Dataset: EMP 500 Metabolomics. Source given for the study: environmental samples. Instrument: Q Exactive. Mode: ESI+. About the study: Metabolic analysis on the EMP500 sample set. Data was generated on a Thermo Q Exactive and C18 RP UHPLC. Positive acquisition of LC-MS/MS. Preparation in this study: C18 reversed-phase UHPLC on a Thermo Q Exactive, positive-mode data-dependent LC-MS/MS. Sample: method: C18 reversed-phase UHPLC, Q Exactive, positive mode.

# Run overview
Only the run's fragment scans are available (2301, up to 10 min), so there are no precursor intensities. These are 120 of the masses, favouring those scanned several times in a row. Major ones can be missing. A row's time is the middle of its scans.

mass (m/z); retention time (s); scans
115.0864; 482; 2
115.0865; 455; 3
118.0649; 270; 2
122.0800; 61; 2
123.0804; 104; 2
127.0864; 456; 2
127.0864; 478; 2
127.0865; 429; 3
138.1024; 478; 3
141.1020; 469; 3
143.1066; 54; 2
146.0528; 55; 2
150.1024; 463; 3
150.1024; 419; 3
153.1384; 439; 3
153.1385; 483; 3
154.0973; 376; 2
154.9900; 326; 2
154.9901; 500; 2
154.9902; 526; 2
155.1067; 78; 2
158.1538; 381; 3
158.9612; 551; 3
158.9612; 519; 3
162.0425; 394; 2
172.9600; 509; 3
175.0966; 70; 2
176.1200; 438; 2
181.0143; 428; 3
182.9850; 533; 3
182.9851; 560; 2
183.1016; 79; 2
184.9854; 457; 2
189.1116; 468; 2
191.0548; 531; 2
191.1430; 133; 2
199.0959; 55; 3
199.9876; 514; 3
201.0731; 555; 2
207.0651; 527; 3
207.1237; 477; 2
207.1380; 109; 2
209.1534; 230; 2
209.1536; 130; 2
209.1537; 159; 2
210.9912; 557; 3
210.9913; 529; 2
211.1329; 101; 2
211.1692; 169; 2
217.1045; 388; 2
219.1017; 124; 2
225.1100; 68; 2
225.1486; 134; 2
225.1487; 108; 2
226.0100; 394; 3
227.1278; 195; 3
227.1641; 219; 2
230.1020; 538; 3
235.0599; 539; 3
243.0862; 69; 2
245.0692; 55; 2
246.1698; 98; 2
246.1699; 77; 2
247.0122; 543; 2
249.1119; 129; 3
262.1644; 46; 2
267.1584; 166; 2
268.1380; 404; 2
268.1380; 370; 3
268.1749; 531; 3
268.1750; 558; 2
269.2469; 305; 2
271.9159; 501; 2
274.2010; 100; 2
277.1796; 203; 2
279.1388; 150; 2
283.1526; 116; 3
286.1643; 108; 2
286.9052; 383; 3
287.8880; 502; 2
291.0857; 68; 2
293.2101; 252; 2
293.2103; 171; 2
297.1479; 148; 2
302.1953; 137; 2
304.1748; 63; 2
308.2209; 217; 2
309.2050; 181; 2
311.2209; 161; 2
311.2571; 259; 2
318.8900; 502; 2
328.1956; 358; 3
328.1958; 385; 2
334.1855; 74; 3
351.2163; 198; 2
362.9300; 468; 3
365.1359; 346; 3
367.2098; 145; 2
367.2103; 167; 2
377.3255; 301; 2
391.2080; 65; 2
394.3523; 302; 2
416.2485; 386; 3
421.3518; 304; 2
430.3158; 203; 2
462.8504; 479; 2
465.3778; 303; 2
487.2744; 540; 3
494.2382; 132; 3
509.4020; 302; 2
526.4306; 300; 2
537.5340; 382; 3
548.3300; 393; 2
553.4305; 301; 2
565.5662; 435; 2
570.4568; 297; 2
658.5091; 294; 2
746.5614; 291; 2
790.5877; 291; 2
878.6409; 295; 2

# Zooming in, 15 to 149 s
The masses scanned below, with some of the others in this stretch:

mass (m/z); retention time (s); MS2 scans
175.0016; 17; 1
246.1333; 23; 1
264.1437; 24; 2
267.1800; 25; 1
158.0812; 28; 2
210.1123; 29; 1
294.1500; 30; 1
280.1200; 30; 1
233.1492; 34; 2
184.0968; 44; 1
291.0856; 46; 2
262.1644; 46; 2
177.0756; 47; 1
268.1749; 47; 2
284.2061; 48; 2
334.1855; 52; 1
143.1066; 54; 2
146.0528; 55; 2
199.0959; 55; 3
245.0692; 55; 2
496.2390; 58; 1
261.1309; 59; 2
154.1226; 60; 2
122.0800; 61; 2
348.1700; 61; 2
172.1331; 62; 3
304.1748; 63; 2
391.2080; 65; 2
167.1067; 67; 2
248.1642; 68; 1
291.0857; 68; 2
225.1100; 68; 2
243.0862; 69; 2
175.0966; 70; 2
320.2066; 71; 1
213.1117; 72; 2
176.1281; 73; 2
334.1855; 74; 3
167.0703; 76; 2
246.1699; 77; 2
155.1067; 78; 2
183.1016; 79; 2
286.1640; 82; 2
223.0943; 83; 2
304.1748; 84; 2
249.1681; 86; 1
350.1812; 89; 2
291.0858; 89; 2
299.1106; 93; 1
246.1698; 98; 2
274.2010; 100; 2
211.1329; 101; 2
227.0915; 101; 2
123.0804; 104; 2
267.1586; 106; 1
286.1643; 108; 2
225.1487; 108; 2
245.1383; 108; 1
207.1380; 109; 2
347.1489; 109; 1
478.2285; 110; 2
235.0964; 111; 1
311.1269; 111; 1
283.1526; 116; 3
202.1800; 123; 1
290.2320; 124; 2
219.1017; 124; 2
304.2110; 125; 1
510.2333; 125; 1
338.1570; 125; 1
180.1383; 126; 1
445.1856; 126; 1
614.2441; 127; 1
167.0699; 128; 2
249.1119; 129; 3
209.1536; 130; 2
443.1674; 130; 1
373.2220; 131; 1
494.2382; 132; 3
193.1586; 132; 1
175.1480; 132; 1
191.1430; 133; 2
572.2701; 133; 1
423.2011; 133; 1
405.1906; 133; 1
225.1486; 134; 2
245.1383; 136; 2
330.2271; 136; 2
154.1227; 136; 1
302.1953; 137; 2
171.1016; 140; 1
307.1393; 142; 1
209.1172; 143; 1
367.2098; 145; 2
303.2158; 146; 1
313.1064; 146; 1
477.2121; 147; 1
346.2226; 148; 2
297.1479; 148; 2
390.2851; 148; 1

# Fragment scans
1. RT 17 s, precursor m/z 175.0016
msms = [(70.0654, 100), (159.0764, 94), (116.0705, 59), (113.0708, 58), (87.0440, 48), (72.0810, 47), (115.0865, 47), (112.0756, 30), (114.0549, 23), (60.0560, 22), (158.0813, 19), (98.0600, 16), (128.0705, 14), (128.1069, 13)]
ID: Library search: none. No confident formula.

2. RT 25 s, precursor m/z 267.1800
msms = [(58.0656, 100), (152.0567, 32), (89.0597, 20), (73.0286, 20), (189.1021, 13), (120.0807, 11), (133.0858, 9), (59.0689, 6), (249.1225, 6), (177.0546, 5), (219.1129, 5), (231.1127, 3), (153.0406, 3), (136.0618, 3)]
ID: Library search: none. No confident formula. Small ions: 120.0807 C8H10N+, 89.0597 C4H9O2+, 58.0656 C3H8N+. Possible markers: 89.0597 (polyethylene glycol unit).

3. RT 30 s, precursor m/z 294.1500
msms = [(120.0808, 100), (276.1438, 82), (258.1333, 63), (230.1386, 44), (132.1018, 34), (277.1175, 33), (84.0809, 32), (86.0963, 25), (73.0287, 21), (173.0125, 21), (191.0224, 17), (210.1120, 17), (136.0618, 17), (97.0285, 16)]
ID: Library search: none. No confident formula. Small ions: 120.0808 C8H10N+, 97.0285 C5H5O2+, 86.0963 C5H12N+, 84.0809 C5H10N+, 73.0287 C3H5O2+. Possible markers: 120.0808 (phenylalanine immonium), 86.0963 (leucine or isoleucine immonium), 84.0809 (lysine or pipecolate immonium).

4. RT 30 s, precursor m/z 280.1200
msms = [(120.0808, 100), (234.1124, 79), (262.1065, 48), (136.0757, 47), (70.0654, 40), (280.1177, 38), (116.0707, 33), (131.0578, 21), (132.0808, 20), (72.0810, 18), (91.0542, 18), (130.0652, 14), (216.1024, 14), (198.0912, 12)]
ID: Likely metal adduct ion. (p = 0.55)

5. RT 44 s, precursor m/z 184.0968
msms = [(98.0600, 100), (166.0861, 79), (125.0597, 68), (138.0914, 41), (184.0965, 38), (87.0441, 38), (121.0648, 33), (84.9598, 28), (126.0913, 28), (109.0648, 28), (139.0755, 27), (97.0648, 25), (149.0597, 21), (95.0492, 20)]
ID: Composition C9H14NO3+; not identified further. (p = 1.00).
Peak formulas, by exact mass:
- 87.0441 C4H7O2+ (loss of C5H7NO)
- 95.0492 C6H7O+ (loss of C3H7NO2)
- 97.0648 C6H9O+ (loss of C3H5NO2)
- 98.0600 C5H8NO+ (loss of C4H6O2)
- 109.0648 C7H9O+ (loss of C2H5NO2)
- 121.0648 C8H9O+ (loss of CH5NO2)
- 125.0597 C7H9O2+ (loss of C2H5NO)
- 126.0913 C7H12NO+ (loss of C2H2O2)
- 138.0914 C8H12NO+ (loss of CH2O2)
- 139.0755 C8H11O2+ (loss of CH3NO)
- 149.0597 C9H9O2+ (loss of H2O + NH3)
- 166.0861 C9H12NO2+ (loss of H2O)
- 184.0965 precursor

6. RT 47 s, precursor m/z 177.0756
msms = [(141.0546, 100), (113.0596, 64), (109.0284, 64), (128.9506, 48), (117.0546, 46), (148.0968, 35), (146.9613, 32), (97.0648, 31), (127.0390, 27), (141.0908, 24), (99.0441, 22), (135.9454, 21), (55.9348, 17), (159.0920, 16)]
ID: C7H13O5+; most likely C7H12O5 as [M+H]+. No structure assigned. (p = 0.98).
Ranked candidates for C7H12O5 [M+H]+:
- 3-Hydroxy-5-methoxy-3-methyl-5-oxopentanoic acid, COC(=O)CC(C)(O)CC(=O)O: 0.32
- something else: 0.68
Peak formulas, by exact mass:
- 97.0648 C6H9O+ (loss of CH4O4)
- 99.0441 C5H7O2+ (loss of C2H6O3)
- 109.0284 C6H5O2+
- 113.0596 C6H9O2+ (loss of CH2O2 + H2O)
- 117.0546 C5H9O3+ (loss of C2H4O2)
- 127.0390 C6H7O3+
- 141.0546 C7H9O3+ (loss of 2 H2O)

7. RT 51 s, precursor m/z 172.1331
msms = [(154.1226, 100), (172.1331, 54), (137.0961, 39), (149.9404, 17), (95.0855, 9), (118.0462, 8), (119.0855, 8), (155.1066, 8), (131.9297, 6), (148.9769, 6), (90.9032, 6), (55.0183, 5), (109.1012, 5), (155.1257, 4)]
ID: Level 3: C9H17NO2 | [M+H]+ | gabapentin or isomer | C(C(=O)O)C1(CN)CCCCC1.
Peak formulas, by exact mass:
- 55.0183 C3H3O+ (loss of C6H15NO)
- 95.0855 C7H11+ (loss of C2H7NO2)
- 109.1012 C8H13+ (loss of CH5NO2)
- 119.0855 C9H11+ (loss of 2 H2O + NH3)
- 137.0961 C9H13O+ (loss of H2O + NH3)
- 154.1226 C9H16NO+ (loss of H2O)
- 155.1066 C9H15O2+ (loss of NH3)
- 172.1331 precursor

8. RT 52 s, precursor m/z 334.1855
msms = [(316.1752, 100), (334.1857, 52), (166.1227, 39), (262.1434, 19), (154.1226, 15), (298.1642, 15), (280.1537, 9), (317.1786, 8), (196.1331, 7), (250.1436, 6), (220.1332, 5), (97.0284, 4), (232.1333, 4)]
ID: C15H28NO7+; most likely C15H27NO7 as [M+H]+. No structure assigned. (p = 0.92).
Peak formulas, by exact mass:
- 97.0284 C5H5O2+
- 154.1226 C9H16NO+ (loss of C6H12O6)
- 166.1227 C10H16NO+ (loss of C5H12O6)
- 196.1331 C11H18NO2+ (loss of C4H10O5)
- 220.1332 C13H18NO2+
- 250.1436 C14H20NO3+
- 262.1434 C15H20NO3+
- 280.1537 C15H22NO4+ (loss of 3 H2O)
- 298.1642 C15H24NO5+ (loss of 2 H2O)
- 316.1752 C15H26NO6+ (loss of H2O)
- 334.1857 precursor

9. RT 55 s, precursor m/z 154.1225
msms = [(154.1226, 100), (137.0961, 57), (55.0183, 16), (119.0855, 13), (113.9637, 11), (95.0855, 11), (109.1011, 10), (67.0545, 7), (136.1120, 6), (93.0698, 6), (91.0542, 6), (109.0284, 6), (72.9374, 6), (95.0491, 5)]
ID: Appears at about the same time as scan 7, and together they fit one molecule, C9H17NO2, as [M+H]+ there and [M+H-H2O]+ here. That would make the ion C9H16NO+.
Peak formulas, by exact mass:
- 55.0183 C3H3O+ (loss of C6H13N)
- 67.0545 C5H7+ (loss of C4H9NO)
- 91.0542 C7H7+
- 93.0698 C7H9+ (loss of C2H7NO)
- 95.0491 C6H7O+ (loss of C3H9N)
- 95.0855 C7H11+ (loss of C2H5NO)
- 109.1011 C8H13+ (loss of CH3NO)
- 119.0855 C9H11+ (loss of H2O + NH3)
- 136.1120 C9H14N+ (loss of H2O)
- 137.0961 C9H13O+ (loss of NH3)
- 154.1226 precursor

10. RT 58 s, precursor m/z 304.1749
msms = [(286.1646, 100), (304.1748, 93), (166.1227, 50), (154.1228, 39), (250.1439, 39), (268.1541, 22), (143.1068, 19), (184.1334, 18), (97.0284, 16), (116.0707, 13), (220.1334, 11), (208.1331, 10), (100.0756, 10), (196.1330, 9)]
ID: C14H26NO6+; most likely C14H25NO6 as [M+H]+. No structure assigned. (p = 0.94).
Ranked candidates for C14H25NO6 [M+H]+:
- O=C(O)CC1(CNCC2(O)OCC(O)C2O)CCCCC1 (in silico): 0.14
- CC(C)CC1CC(=O)N(CC2(O)OCC(O)C(O)C2O)C1: 0.03
- something else: 0.83
Peak formulas, by exact mass:
- 97.0284 C5H5O2+
- 100.0756 C5H10NO+
- 116.0707 C5H10NO2+ (loss of C9H16O4)
- 143.1068 C8H15O2+ (loss of C6H11NO4)
- 154.1228 C9H16NO+ (loss of C5H10O5)
- 166.1227 C10H16NO+ (loss of C4H10O5)
- 184.1334 C10H18NO2+ (loss of C4H8O4)
- 196.1330 C11H18NO2+ (loss of C3H8O4)
- 208.1331 C12H18NO2+
- 220.1334 C13H18NO2+
- 250.1439 C14H20NO3+ (loss of 3 H2O)
- 268.1541 C14H22NO4+ (loss of 2 H2O)
- 286.1646 C14H24NO5+ (loss of H2O)
- 304.1748 precursor

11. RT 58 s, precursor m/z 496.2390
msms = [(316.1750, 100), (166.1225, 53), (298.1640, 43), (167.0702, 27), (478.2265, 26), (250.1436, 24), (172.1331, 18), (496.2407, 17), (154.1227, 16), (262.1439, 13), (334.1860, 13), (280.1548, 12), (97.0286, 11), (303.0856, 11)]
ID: C21H38NO12+; most likely C21H37NO12 as [M+H]+. No structure assigned. (p = 0.96).
Peak formulas, by exact mass:
- 97.0286 C5H5O2+
- 154.1227 C9H16NO+
- 166.1225 C10H16NO+
- 167.0702 C9H11O3+
- 172.1331 C9H18NO2+
- 250.1436 C14H20NO3+
- 262.1439 C15H20NO3+
- 298.1640 C15H24NO5+ (loss of C6H14O7)
- 316.1750 C15H26NO6+ (loss of C6H12O6)
- 334.1860 C15H28NO7+ (loss of C6H10O5)
- 478.2265 C21H36NO11+ (loss of H2O)
- 496.2407 precursor

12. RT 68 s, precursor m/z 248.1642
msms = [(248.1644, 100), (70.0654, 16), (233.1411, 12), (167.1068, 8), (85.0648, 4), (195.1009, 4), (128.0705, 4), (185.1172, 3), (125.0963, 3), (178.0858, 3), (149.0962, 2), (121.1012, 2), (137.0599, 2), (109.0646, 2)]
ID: Composition C15H22NO2+; not identified further. (p = 0.98).
Peak formulas, by exact mass:
- 70.0654 C4H8N+ (loss of C11H14O2)
- 85.0648 C5H9O+ (loss of C10H13NO)
- 109.0646 C7H9O+ (loss of C8H13NO)
- 121.1012 C9H13+ (loss of C6H9NO2)
- 125.0963 C8H13O+ (loss of C7H9NO)
- 128.0705 C6H10NO2+ (loss of C9H12)
- 137.0599 C8H9O2+ (loss of C7H13N)
- 149.0962 C10H13O+ (loss of C5H9NO)
- 167.1068 C10H15O2+ (loss of C5H7N)
- 178.0858 C10H12NO2+ (loss of C5H10)
- 233.1411 C14H19NO2+•
- 248.1644 precursor

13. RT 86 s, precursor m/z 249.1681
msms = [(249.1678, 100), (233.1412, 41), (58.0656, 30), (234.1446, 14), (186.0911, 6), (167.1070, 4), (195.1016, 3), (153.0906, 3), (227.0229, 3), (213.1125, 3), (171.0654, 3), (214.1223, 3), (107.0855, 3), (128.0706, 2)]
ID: Best ion formula, uncertain: C12H25O5+. The call may need more than this one scan.

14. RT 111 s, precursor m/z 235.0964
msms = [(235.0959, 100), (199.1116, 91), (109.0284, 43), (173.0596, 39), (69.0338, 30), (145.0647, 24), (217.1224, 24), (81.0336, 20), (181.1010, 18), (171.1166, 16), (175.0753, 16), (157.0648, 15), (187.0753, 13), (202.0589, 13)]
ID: Composition C13H15O4+; not identified further. (p = 1.00).
Peak formulas, by exact mass:
- 69.0338 C4H5O+ (loss of C9H10O3)
- 81.0336 C5H5O+ (loss of C8H10O3)
- 109.0284 C6H5O2+ (loss of C7H10O2)
- 145.0647 C10H9O+ (loss of C3H6O3)
- 157.0648 C11H9O+ (loss of C2H6O3)
- 173.0596 C11H9O2+ (loss of C2H6O2)
- 175.0753 C11H11O2+ (loss of C2H4O2)
- 187.0753 C12H11O2+ (loss of CH4O2)
- 235.0959 precursor

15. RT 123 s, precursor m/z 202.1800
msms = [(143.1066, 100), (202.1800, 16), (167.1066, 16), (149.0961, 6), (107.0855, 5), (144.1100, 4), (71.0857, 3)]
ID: Likely Hexanoylcholine, CCCCCC(=O)OCC[N+](C)(C)C (C11H24NO2, [M]+). (p = 0.72). Class: Organonitrogen compounds.
Ranked candidates for C11H24NO2 [M]+:
- Hexanoylcholine, CCCCCC(=O)OCC[N+](C)(C)C: 0.72
- something else: 0.28
Peak formulas, by exact mass:
- 107.0855 C8H11+
- 143.1066 C8H15O2+ (*CCOC(=O)CCCCC)
- 202.1800 precursor

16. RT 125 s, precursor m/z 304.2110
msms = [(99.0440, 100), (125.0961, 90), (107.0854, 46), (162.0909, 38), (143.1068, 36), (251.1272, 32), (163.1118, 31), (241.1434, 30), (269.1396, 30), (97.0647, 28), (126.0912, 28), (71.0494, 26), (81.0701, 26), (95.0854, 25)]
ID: A weak lead: CAR 8:0;O, C15H29NO5, [M+H]+. A better scan would help confirm this. (p = 0.68).
Peak formulas, by exact mass:
- 71.0494 C4H7O+
- 81.0701 C6H9+
- 95.0854 C7H11+
- 97.0647 C6H9O+
- 99.0440 C5H7O2+
- 107.0854 C8H11+
- 125.0961 C8H13O+ (loss of C7H17NO4)
- 126.0912 C7H12NO+ (loss of C8H18O4)
- 143.1068 C8H15O2+ (loss of C7H15NO3)
- 162.0909 C10H12NO+
- 163.1118 C11H15O+
- 241.1434 C13H21O4+

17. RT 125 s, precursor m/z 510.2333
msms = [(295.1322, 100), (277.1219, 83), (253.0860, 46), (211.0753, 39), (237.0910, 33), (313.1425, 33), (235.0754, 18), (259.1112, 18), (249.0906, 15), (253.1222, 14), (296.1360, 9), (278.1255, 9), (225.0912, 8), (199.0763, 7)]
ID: C25H36NO10+; most likely C25H32O10 as [M+NH4]+. No structure assigned. (p = 1.00).
Peak formulas, by exact mass:
- 199.0763 C13H11O2+
- 211.0753 C14H11O2+
- 225.0912 C15H13O2+
- 235.0754 C16H11O2+
- 237.0910 C16H13O2+
- 249.0906 C17H13O2+
- 253.0860 C16H13O3+
- 253.1222 C17H17O2+
- 259.1112 C19H15O+
- 277.1219 C19H17O2+
- 313.1425 C19H21O4+ (loss of C6H15NO6)

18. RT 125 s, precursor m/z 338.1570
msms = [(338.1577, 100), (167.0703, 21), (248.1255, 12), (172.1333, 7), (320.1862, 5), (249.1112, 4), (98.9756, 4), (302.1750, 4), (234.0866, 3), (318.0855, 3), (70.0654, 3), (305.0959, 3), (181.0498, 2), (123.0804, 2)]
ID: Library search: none. Candidate ion formulas, none certain: C15H25NNaO6+, score 0.22. Small ions: 172.1333 C9H18NO2+, 70.0654 C4H8N+.

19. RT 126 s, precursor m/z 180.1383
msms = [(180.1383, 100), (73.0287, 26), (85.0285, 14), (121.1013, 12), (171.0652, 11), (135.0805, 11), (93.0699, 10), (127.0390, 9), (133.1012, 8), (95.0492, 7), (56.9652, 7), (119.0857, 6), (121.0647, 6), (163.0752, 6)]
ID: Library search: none. No confident formula. Neutral losses: C2H7N to 135.0805, C3H9N to 121.0647. Small ions: 135.0805 C9H11O+, 133.1012 C10H13+, 121.1013 C9H13+, 119.0857 C9H11+, 95.0492 C6H7O+, 93.0699 C7H9+.

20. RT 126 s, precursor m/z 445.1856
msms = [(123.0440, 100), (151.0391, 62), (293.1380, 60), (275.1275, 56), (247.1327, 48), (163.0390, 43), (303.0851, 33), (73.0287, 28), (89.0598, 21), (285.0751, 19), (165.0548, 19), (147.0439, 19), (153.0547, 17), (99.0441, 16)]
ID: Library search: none. No confident formula. Small ions: 153.0547 C8H9O3+, 99.0441 C5H7O2+, 89.0598 C4H9O2+, 73.0287 C3H5O2+. Possible markers: 89.0598 (polyethylene glycol unit).

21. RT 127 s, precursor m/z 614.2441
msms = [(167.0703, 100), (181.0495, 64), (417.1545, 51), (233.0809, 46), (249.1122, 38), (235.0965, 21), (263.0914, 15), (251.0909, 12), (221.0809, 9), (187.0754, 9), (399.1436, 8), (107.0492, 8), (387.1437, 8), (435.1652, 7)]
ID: [M+NH4]+ of C28H36O14; a weak lead is COc1cc(C(=O)C2COC(c3cc(OC)c(OC4OC(CO)C(O)C(O)C4O)c(OC)c3)C2CO)cc(OC)c1O or something close to it. (p = 0.51). Class: Lignan glycosides.
Peak formulas, by exact mass:
- 107.0492 C7H7O+
- 167.0703 C9H11O3+
- 181.0495 C9H9O4+
- 187.0754 C12H11O2+
- 221.0809 C12H13O4+
- 233.0809 C13H13O4+
- 235.0965 C13H15O4+
- 249.1122 C14H17O4+
- 251.0909 C13H15O5+
- 263.0914 C14H15O5+
- 387.1437 C21H23O7+
- 417.1545 C22H25O8+ (loss of C6H15NO6)
- 435.1652 C22H27O9+ (loss of C6H13NO5)

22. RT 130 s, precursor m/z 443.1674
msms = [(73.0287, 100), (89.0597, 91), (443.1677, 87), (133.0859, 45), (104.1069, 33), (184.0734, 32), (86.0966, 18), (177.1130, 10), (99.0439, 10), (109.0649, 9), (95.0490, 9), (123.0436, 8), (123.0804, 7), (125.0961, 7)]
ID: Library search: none. Candidate ion formulas, none certain: C19H27N2O10+, score 0.14. Small ions: 125.0961 C8H13O+, 109.0649 C7H9O+, 104.1069 C5H14NO+, 89.0597 C4H9O2+, 86.0966 C5H12N+, 73.0287 C3H5O2+. Possible markers: 104.1069 (choline), 89.0597 (polyethylene glycol unit).

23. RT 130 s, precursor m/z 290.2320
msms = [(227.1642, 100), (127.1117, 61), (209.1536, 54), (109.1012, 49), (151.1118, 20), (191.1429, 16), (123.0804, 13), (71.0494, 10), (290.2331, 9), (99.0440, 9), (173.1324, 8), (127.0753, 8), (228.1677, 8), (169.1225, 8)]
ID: C15H32NO4+; most likely C15H28O4 as [M+NH4]+. No structure assigned. (p = 0.86).
Peak formulas, by exact mass:
- 71.0494 C4H7O+
- 99.0440 C5H7O2+
- 109.1012 C8H13+
- 123.0804 C8H11O+
- 127.0753 C7H11O2+
- 127.1117 C8H15O+ (loss of C7H17NO3)
- 151.1118 C10H15O+
- 173.1324 C13H17+
- 191.1429 C13H19O+
- 209.1536 C13H21O2+
- 227.1642 C13H23O3+
- 290.2331 precursor

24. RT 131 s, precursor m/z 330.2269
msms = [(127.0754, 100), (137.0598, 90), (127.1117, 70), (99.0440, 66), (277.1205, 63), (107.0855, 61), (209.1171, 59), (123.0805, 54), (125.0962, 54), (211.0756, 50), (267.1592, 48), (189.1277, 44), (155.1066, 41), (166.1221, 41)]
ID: Best ion formula, uncertain: C17H32NO5+. (p = 0.86).
Peak formulas, by exact mass:
- 99.0440 C5H7O2+
- 107.0855 C8H11+
- 123.0805 C8H11O+
- 125.0962 C8H13O+
- 127.0754 C7H11O2+
- 127.1117 C8H15O+
- 137.0598 C8H9O2+
- 155.1066 C9H15O2+ (loss of C8H17NO3)
- 166.1221 C10H16NO+ (loss of C7H16O4)
- 267.1592 C15H23O4+

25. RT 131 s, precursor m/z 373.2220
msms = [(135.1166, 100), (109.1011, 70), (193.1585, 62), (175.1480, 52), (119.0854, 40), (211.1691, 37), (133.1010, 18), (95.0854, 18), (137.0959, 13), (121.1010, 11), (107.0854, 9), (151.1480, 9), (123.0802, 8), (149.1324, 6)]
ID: C19H33O7+; most likely C19H32O7 as [M+H]+. No structure assigned. (p = 0.98). Class: Fatty Acyls.
Ranked candidates for C19H32O7 [M+H]+:
- CC1=CC(=O)CC(C)(C)C1CCC(C)OC1OC(CO)C(O)C(O)C1O: 0.12
- something else: 0.88
Peak formulas, by exact mass:
- 95.0854 C7H11+
- 107.0854 C8H11+
- 109.1011 C8H13+
- 119.0854 C9H11+
- 121.1010 C9H13+
- 123.0802 C8H11O+
- 133.1010 C10H13+
- 135.1166 C10H15+
- 137.0959 C9H13O+
- 149.1324 C11H17+
- 151.1480 C11H19+
- 175.1480 C13H19+ (loss of C6H14O7)
- 193.1585 C13H21O+ (loss of C6H12O6)
- 211.1691 C13H23O2+ (loss of C6H10O5)

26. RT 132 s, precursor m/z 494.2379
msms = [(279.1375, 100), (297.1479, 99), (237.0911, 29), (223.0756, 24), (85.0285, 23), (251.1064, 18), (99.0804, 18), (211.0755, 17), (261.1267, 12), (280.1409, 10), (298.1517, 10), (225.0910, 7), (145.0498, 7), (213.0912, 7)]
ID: C25H36NO9+; most likely C25H32O9 as [M+NH4]+. No structure assigned. (p = 0.98).
Peak formulas, by exact mass:
- 85.0285 C4H5O2+
- 99.0804 C6H11O+
- 145.0498 C6H9O4+
- 211.0755 C14H11O2+
- 213.0912 C14H13O2+
- 223.0756 C15H11O2+
- 225.0910 C15H13O2+
- 237.0911 C16H13O2+
- 251.1064 C17H15O2+
- 261.1267 C19H17O+
- 297.1479 C19H21O3+ (loss of C6H15NO6)

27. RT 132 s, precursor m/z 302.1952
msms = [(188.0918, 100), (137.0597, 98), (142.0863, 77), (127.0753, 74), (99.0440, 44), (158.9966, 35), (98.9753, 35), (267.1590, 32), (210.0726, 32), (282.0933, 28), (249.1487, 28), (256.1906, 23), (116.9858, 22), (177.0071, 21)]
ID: Best ion formula, uncertain: C15H28NO5+. (p = 0.78).
Peak formulas, by exact mass:
- 99.0440 C5H7O2+
- 127.0753 C7H11O2+ (loss of C8H17NO3)
- 137.0597 C8H9O2+
- 188.0918 C8H14NO4+ (loss of C7H14O)
- 249.1487 C15H21O3+ (loss of 2 H2O + NH3)
- 256.1906 C14H26NO3+ (loss of CH2O2)
- 267.1590 C15H23O4+ (loss of H2O + NH3)

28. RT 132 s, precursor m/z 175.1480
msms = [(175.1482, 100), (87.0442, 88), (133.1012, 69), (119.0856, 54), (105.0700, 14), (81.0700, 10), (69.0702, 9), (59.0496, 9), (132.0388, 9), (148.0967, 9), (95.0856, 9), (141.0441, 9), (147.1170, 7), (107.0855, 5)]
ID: Composition C13H19+; not identified further. (p = 1.00).
Peak formulas, by exact mass:
- 69.0702 C5H9+ (loss of C8H10)
- 81.0700 C6H9+ (loss of C7H10)
- 95.0856 C7H11+ (loss of C6H8)
- 105.0700 C8H9+ (loss of C5H10)
- 107.0855 C8H11+ (loss of C5H8)
- 119.0856 C9H11+ (loss of C4H8)
- 133.1012 C10H13+ (loss of C3H6)
- 147.1170 C11H15+ (loss of C2H4)
- 175.1482 precursor

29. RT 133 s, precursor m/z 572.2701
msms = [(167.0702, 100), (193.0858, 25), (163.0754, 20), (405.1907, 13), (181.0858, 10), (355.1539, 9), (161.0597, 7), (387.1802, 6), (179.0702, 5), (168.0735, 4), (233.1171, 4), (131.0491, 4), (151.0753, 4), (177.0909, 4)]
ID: [M+NH4]+ of C27H38O12; a weak lead is Ssioriside, COc1cc(CC(CO)C(COC2OCC(O)C(O)C2O)Cc2cc(OC)c(O)c(OC)c2)cc(OC)c1O or something close to it. (p = 0.69).
Peak formulas, by exact mass:
- 131.0491 C9H7O+
- 151.0753 C9H11O2+
- 161.0597 C10H9O2+
- 163.0754 C10H11O2+
- 167.0702 C9H11O3+
- 179.0702 C10H11O3+
- 181.0858 C10H13O3+
- 193.0858 C11H13O3+
- 233.1171 C14H17O3+
- 405.1907 C22H29O7+ (loss of C5H13NO5)

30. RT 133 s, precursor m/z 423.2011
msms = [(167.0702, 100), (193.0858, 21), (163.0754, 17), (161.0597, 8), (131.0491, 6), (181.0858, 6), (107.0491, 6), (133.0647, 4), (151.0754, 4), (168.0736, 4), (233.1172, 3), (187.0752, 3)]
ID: [M+H]+ of C22H30O8; best candidate, uncertain: 5,5'-Dimethoxysecoisolariciresinol, COc1cc(CC(CO)C(CO)Cc2cc(OC)c(O)c(OC)c2)cc(OC)c1O. (p = 0.56). Class: Dibenzylbutane lignans.
Ranked candidates for C22H30O8 [M+H]+:
- 5,5'-Dimethoxysecoisolariciresinol, COc1cc(CC(CO)C(CO)Cc2cc(OC)c(O)c(OC)c2)cc(OC)c1O: 0.56
- COc1cc(CC(O)C(O)CC(O)CCc2cc(OC)c(O)c(OC)c2)ccc1O: 0.04
- something else: 0.40
Peak formulas, by exact mass:
- 107.0491 C7H7O+
- 131.0491 C9H7O+
- 133.0647 C9H9O+
- 161.0597 C10H9O2+
- 163.0754 C10H11O2+
- 167.0702 C9H11O3+
- 181.0858 C10H13O3+
- 193.0858 C11H13O3+

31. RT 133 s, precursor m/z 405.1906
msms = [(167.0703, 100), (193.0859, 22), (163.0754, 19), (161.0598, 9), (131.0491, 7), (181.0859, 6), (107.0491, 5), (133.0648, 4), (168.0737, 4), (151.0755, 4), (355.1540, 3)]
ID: Elutes with scan 30, and the two masses fit one molecule, C22H30O8, as [M+H]+ there and [M+H-H2O]+ here. The ion is then C22H29O7+.
Peak formulas, by exact mass:
- 107.0491 C7H7O+
- 131.0491 C9H7O+
- 133.0648 C9H9O+
- 151.0755 C9H11O2+
- 161.0598 C10H9O2+
- 163.0754 C10H11O2+
- 167.0703 C9H11O3+
- 181.0859 C10H13O3+
- 193.0859 C11H13O3+

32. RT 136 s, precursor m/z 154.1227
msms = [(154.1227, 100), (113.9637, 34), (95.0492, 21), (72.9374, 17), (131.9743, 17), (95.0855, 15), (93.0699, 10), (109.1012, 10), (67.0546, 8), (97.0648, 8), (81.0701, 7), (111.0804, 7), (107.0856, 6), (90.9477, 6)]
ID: Best ion formula, uncertain: C9H16NO+. (p = 0.90).
Peak formulas, by exact mass:
- 67.0546 C5H7+ (loss of C4H9NO)
- 81.0701 C6H9+ (loss of C3H7NO)
- 93.0699 C7H9+ (loss of C2H7NO)
- 95.0492 C6H7O+ (loss of C3H9N)
- 95.0855 C7H11+ (loss of C2H5NO)
- 97.0648 C6H9O+ (loss of C3H7N)
- 107.0856 C8H11+ (loss of CH5NO)
- 109.1012 C8H13+ (loss of CH3NO)
- 111.0804 C7H11O+ (loss of C2H5N)
- 154.1227 precursor

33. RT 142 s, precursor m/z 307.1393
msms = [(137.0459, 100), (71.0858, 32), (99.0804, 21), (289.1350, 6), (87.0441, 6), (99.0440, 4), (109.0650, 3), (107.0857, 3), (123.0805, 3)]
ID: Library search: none. Candidate ion formulas, none certain: C14H19N4O4+, score 0.29. Small ions: 99.0804 C6H11O+, 87.0441 C4H7O2+, 71.0858 C5H11+.

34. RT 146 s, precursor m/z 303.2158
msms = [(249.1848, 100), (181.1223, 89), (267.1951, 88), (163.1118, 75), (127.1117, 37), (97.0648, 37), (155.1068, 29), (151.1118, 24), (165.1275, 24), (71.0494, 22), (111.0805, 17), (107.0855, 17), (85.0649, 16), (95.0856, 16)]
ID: Composition C16H31O5+; not identified further. (p = 0.97).
Peak formulas, by exact mass:
- 71.0494 C4H7O+
- 85.0649 C5H9O+
- 95.0856 C7H11+
- 97.0648 C6H9O+
- 107.0855 C8H11+
- 111.0805 C7H11O+ (loss of C9H20O4)
- 127.1117 C8H15O+ (loss of C8H16O4)
- 151.1118 C10H15O+
- 155.1068 C9H15O2+ (loss of C7H16O3)
- 163.1118 C11H15O+
- 165.1275 C11H17O+
- 249.1848 C16H25O2+ (loss of 3 H2O)
- 267.1951 C16H27O3+ (loss of 2 H2O)

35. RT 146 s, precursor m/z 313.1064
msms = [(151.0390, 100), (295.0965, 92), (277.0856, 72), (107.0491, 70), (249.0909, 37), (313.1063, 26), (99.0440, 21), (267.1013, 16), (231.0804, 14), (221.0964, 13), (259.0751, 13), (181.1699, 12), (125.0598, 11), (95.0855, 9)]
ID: Composition C18H17O5+; not identified further. (p = 1.00).
Peak formulas, by exact mass:
- 95.0855 C7H11+
- 99.0440 C5H7O2+
- 107.0491 C7H7O+
- 125.0598 C7H9O2+ (loss of C11H8O3)
- 151.0390 C8H7O3+ (loss of C10H10O2)
- 221.0964 C16H13O+ (loss of C2H4O4)
- 231.0804 C17H11O+
- 249.0909 C17H13O2+ (loss of CH2O2 + H2O)
- 259.0751 C18H11O2+ (loss of 3 H2O)
- 267.1013 C17H15O3+ (loss of CH2O2)
- 277.0856 C18H13O3+ (loss of 2 H2O)
- 295.0965 C18H15O4+ (loss of H2O)
- 313.1063 precursor

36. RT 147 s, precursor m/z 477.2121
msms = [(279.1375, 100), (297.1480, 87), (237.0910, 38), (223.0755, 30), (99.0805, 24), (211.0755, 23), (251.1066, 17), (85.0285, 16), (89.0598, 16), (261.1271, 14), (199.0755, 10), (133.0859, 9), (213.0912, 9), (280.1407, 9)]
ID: C25H33O9+; most likely C25H32O9 as [M+H]+. No structure assigned. (p = 0.98).
Peak formulas, by exact mass:
- 85.0285 C4H5O2+
- 89.0598 C4H9O2+
- 99.0805 C6H11O+
- 133.0859 C6H13O3+
- 199.0755 C13H11O2+
- 211.0755 C14H11O2+
- 213.0912 C14H13O2+
- 223.0755 C15H11O2+
- 237.0910 C16H13O2+
- 251.1066 C17H15O2+
- 261.1271 C19H17O+
- 279.1375 C19H19O2+ (loss of C6H14O7)
- 297.1480 C19H21O3+ (loss of C6H12O6)

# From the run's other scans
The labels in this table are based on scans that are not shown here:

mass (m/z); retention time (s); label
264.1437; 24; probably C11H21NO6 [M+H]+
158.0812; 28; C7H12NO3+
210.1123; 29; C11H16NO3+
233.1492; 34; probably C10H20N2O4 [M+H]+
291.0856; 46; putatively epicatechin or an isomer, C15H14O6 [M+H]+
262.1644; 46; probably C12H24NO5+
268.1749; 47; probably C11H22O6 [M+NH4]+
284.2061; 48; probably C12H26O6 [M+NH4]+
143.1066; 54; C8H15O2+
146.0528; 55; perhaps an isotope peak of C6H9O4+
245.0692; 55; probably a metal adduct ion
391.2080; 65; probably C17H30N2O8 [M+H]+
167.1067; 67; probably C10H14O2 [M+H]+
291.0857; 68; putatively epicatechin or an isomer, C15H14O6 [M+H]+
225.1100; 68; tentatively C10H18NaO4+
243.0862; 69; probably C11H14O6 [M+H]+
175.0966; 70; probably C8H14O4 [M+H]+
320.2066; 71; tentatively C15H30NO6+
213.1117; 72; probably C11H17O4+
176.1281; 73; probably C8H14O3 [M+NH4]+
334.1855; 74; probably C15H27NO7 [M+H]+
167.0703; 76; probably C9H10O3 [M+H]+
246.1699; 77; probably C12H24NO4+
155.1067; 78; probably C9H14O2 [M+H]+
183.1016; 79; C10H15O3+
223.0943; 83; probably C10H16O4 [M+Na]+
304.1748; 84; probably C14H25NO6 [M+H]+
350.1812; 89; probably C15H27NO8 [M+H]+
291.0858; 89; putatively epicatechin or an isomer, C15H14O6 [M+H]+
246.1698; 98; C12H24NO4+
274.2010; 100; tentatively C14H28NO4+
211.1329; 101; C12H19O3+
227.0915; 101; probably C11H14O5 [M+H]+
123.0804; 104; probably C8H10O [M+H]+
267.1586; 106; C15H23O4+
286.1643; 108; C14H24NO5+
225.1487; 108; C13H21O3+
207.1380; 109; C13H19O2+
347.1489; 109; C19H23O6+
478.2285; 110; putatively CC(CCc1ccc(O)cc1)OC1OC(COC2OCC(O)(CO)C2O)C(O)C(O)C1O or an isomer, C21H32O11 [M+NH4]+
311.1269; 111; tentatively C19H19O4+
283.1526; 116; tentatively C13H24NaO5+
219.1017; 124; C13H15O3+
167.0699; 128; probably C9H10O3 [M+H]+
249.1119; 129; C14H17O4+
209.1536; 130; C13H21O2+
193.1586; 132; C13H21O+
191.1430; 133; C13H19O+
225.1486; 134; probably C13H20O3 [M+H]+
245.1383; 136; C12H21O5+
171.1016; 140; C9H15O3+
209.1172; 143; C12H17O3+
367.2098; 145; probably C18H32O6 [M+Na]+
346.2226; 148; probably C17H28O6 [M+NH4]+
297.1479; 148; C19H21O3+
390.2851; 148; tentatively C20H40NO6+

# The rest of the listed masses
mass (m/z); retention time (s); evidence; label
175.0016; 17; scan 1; unlabelled
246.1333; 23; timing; probably [M+H-H2O]+ of the molecule that gives 264.1437 (C11H21NO6)
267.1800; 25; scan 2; unlabelled
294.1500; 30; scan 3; unlabelled
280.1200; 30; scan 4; probably a metal adduct ion
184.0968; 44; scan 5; C9H14NO3+
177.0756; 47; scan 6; probably C7H12O5 [M+H]+
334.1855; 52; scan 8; probably C15H27NO7 [M+H]+
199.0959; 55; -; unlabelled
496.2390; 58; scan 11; probably C21H37NO12 [M+H]+
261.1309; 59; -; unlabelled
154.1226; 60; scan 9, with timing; probably [M+H-H2O]+ of the molecule that gives 172.1331 (tentatively gabapentin or an isomer)
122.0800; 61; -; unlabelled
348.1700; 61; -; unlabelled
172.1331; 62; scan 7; tentatively gabapentin or an isomer, C9H17NO2 [M+H]+
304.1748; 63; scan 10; probably C14H25NO6 [M+H]+
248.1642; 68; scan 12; C15H22NO2+
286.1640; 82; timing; probably [M+H-H2O]+ of the molecule that gives 304.1748 (C14H25NO6)
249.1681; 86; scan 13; tentatively C12H25O5+
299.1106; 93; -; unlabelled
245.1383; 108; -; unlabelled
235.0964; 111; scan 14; C13H15O4+
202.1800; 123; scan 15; likely Hexanoylcholine, C11H24NO2 [M]+
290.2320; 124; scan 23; probably C15H28O4 [M+NH4]+
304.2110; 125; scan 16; tentatively CAR 8:0;O, C15H29NO5 [M+H]+
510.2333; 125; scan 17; probably C25H32O10 [M+NH4]+
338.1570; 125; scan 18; unlabelled
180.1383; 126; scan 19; unlabelled
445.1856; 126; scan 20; unlabelled
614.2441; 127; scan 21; tentatively COc1cc(C(=O)C2COC(c3cc(OC)c(OC4OC(CO)C(O)C(O)C4O)c(OC)c3)C2CO)cc(OC)c1O or an isomer, C28H36O14 [M+NH4]+
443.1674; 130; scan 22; unlabelled
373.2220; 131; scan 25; probably C19H32O7 [M+H]+
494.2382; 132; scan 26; probably C25H32O9 [M+NH4]+
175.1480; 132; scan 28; C13H19+
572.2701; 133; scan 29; tentatively Ssioriside or an isomer, C27H38O12 [M+NH4]+
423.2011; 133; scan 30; tentatively 5,5'-Dimethoxysecoisolariciresinol, C22H30O8 [M+H]+
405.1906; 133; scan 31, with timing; probably [M+H-H2O]+ of the molecule that gives 423.2011 (tentatively 5,5'-Dimethoxysecoisolariciresinol)
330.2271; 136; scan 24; tentatively C17H32NO5+
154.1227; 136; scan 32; tentatively C9H16NO+
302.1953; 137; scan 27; tentatively C15H28NO5+
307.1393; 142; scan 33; unlabelled
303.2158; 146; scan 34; C16H31O5+
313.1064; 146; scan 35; C18H17O5+
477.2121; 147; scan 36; probably C25H32O9 [M+H]+

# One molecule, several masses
- At 24 s, 2 masses probably come from one molecule, C11H21NO6: 264.1437 [M+H]+ and 246.1333 [M+H-H2O]+.
- At 62 s, 2 masses probably come from one molecule, tentatively gabapentin or an isomer (C9H17NO2): 172.1331 [M+H]+ and 154.1226 [M+H-H2O]+.
- At 84 s, 2 masses probably come from one molecule, C14H25NO6: 304.1748 [M+H]+ and 286.1640 [M+H-H2O]+.
- At 133 s, 2 masses probably come from one molecule, tentatively 5,5'-Dimethoxysecoisolariciresinol (C22H30O8): 423.2011 [M+H]+ and 405.1906 [M+H-H2O]+.